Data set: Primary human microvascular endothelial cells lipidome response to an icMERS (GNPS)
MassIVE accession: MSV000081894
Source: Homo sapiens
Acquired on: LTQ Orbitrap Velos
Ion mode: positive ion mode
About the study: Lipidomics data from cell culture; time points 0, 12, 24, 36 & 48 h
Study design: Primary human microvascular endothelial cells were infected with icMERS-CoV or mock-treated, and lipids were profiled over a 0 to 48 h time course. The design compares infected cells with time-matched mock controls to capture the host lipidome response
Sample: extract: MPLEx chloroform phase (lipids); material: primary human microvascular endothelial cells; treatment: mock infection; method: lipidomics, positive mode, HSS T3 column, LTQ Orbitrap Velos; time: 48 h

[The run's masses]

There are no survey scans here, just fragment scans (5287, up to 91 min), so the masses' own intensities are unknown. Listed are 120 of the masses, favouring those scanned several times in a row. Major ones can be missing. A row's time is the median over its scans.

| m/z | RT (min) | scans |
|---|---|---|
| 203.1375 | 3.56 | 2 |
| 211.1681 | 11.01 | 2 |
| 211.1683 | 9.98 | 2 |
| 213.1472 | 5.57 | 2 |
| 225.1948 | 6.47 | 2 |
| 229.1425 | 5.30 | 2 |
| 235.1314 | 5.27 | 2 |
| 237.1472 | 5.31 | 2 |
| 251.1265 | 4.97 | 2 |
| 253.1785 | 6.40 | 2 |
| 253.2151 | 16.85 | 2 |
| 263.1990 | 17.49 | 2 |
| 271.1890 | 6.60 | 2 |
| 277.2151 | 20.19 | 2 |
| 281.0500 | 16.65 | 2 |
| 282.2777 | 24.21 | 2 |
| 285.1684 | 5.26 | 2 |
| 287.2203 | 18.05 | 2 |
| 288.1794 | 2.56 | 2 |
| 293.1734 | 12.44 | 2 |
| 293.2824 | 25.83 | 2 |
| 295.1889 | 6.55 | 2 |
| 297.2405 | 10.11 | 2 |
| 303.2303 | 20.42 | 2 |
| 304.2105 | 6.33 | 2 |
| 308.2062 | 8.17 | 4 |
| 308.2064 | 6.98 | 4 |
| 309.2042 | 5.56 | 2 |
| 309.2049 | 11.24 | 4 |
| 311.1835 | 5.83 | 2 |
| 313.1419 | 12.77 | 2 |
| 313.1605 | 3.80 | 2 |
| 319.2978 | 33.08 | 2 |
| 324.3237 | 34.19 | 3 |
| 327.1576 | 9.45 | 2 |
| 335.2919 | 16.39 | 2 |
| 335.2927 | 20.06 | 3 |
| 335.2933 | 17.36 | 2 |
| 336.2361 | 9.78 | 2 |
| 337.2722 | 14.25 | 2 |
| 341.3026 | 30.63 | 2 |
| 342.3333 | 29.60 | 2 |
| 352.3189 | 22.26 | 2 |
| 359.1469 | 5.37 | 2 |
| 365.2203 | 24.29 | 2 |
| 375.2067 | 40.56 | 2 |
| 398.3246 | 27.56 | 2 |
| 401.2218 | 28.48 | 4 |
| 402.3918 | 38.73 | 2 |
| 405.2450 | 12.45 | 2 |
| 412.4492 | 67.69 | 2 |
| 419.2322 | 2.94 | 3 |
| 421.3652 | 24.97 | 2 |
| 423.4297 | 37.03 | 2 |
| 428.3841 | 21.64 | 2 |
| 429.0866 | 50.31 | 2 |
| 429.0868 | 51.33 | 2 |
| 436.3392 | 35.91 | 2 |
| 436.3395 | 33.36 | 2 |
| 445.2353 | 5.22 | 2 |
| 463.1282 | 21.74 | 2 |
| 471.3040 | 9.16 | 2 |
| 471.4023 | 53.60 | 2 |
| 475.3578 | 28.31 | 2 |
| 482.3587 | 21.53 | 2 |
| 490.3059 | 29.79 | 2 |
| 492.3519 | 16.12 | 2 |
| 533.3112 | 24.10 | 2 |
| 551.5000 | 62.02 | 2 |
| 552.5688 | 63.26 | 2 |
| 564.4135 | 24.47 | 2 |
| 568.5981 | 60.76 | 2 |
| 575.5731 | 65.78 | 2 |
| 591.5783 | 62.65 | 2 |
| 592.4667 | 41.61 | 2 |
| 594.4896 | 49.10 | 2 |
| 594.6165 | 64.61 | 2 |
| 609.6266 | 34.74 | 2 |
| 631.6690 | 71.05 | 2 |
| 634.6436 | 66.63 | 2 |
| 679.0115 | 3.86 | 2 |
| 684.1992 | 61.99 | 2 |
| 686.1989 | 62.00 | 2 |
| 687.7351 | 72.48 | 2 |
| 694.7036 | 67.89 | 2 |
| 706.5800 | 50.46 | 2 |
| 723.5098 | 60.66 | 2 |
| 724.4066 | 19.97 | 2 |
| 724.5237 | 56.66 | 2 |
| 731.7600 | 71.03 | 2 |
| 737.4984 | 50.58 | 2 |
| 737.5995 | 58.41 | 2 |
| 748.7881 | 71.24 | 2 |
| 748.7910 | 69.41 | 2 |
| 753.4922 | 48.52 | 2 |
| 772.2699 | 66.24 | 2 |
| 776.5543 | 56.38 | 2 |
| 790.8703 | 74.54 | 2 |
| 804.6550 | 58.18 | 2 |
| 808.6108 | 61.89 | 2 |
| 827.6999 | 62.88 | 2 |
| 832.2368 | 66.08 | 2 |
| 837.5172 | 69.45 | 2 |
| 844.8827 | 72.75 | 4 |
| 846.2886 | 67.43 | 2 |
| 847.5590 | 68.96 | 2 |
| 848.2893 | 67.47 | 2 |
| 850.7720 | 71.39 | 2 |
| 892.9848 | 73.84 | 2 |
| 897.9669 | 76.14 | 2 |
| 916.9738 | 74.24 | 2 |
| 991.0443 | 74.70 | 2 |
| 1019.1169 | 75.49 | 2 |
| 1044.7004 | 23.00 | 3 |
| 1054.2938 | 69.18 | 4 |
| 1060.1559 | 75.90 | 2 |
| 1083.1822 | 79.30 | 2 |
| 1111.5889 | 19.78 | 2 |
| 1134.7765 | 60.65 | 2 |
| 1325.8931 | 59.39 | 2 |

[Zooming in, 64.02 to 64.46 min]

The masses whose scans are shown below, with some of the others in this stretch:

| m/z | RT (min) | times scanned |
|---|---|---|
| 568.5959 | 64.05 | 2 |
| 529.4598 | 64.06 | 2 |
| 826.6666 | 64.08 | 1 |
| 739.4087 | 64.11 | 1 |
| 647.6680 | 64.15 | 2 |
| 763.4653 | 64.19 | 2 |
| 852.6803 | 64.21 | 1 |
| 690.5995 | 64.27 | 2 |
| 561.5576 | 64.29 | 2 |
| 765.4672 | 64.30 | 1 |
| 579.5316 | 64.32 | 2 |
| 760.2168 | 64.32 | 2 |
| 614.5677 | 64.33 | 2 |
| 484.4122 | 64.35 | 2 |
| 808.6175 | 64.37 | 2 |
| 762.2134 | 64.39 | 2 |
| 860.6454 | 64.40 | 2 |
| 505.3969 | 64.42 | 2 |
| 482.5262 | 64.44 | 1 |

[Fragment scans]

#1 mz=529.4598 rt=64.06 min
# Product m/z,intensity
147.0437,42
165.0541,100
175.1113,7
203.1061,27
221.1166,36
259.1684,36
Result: Tentatively CCCCCCCCCCCCCCCCCCOC(=O)C=Cc1cc(C(C)(C)C)c(O)c(C(C)(C)C)c1 or a related isomer (C35H60O3, [M+H]+).

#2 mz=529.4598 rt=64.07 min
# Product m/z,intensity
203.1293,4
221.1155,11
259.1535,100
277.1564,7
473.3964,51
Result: Precursor loses C4H8 to 473.3964. Ion formula C35H61O3+; adduct and structure open. This scan alone may not settle the call. Much of the strong signal is not assigned to this ion.

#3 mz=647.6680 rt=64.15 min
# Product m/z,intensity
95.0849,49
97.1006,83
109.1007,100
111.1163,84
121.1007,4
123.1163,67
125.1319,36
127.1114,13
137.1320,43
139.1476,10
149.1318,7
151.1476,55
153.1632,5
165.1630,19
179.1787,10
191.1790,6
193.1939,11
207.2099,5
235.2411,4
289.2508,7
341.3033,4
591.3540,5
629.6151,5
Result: Small ions: 151.1476 C11H19+, 123.1163 C9H15+, 111.1163 C8H15+, 109.1007 C8H13+, 97.1006 C7H13+. Formula candidates: C44H87O2+ 0.84. If right, neutral C44H86O2, [M+H]+. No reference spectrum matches.

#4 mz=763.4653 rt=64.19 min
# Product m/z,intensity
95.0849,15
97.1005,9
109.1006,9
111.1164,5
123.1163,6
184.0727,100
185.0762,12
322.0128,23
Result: Small ions: 123.1163 C9H15+, 111.1164 C8H15+, 109.1006 C8H13+, 97.1005 C7H13+, 95.0849 C7H11+. No formula scored well. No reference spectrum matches.

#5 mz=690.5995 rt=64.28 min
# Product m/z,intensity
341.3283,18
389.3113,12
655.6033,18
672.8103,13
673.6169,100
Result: Tentative composition C43H80NO5+. Much of the strong signal is not assigned to this ion.

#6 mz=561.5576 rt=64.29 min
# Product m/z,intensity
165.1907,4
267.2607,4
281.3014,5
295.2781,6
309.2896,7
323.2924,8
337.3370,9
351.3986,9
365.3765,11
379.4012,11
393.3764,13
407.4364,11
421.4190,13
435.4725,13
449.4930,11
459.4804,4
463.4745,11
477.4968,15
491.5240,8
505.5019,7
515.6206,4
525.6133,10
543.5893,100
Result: Tentative composition C38H73O2+. This scan alone may not settle the call. Much of the strong signal is not assigned to this ion.

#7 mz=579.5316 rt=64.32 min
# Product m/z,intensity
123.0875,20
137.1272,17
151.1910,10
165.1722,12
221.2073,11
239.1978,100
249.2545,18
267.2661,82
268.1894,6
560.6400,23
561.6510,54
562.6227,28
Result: Ion formula C37H71O4+; adduct and structure open. This scan alone may not settle the call.

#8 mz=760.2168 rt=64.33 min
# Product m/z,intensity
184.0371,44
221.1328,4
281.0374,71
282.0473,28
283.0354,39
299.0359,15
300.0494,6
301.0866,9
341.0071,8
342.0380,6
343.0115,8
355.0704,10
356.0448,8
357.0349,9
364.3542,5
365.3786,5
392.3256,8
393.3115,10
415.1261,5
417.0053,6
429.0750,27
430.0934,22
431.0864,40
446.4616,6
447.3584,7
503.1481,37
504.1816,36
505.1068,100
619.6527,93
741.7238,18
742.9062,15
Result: Reads as siloxane background ion. This scan alone may not settle the call.

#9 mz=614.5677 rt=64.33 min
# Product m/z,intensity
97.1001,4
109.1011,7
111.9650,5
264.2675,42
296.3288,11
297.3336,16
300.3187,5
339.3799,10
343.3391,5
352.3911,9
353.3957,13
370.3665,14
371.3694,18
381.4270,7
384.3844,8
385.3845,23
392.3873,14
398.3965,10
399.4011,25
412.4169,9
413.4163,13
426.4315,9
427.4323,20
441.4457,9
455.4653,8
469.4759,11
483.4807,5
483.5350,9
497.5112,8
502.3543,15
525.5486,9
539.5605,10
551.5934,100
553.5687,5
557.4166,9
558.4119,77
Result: Tentative composition C37H76NO5+. This scan alone may not settle the call.

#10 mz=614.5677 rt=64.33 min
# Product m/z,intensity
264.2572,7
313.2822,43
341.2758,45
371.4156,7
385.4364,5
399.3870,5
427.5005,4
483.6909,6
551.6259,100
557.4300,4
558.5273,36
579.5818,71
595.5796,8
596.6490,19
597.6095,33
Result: Tentative composition C37H76NO5+. This scan alone may not settle the call. Much of the strong signal is not assigned to this ion.

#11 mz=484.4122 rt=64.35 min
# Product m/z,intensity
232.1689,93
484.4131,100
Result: Formula candidates: C32H54NO2+ 0.89. If right, neutral C32H53NO2, [M+H]+. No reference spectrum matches.

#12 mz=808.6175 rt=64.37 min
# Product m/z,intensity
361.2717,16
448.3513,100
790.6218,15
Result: Ion formula C47H87NO7P+; adduct and structure open. Class: Glycerophospholipids. This scan alone may not settle the call.

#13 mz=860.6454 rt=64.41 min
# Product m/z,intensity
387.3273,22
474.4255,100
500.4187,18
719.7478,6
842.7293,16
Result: Ion formula C51H91NO7P+; adduct and structure open. This scan alone may not settle the call.

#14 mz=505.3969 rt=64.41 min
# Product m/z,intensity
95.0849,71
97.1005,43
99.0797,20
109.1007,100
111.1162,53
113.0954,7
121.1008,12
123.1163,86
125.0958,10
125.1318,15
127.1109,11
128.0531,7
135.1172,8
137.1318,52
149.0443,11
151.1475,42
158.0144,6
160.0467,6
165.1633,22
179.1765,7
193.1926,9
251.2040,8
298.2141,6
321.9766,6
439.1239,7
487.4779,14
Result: Reads as siloxane background ion. This scan alone may not settle the call.

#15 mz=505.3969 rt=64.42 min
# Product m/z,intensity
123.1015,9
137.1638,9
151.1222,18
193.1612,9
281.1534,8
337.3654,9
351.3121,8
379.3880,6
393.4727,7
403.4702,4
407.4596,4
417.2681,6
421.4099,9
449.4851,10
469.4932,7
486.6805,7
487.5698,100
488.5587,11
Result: Reads as siloxane background ion. This scan alone may not settle the call.

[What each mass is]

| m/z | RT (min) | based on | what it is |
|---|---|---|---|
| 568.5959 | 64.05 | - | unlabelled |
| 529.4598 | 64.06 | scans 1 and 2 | tentatively CCCCCCCCCCCCCCCCCCOC(=O)C=Cc1cc(C(C)(C)C)c(O)c(C(C)(C)C)c1 or an isomer, C35H60O3 [M+H]+, usually a lab contaminant |
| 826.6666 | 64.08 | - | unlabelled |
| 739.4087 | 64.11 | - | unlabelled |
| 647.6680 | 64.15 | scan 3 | unlabelled |
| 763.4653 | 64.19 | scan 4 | unlabelled |
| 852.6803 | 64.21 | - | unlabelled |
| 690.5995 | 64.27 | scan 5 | tentatively C43H80NO5+ (the spectrum may be mixed) |
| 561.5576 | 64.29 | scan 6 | tentatively C38H73O2+ (the spectrum may be mixed) |
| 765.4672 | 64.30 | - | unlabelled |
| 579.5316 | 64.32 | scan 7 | probably C37H71O4+ |
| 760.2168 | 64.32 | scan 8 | probably a siloxane background ion |
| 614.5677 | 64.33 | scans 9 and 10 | tentatively C37H76NO5+ |
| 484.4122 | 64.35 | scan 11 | unlabelled |
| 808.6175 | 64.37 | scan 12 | probably C47H87NO7P+ |
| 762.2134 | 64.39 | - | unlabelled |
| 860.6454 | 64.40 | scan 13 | probably C51H91NO7P+ |
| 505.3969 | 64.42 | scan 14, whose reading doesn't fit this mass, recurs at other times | unlabelled (perhaps background, or a peak's tail) |
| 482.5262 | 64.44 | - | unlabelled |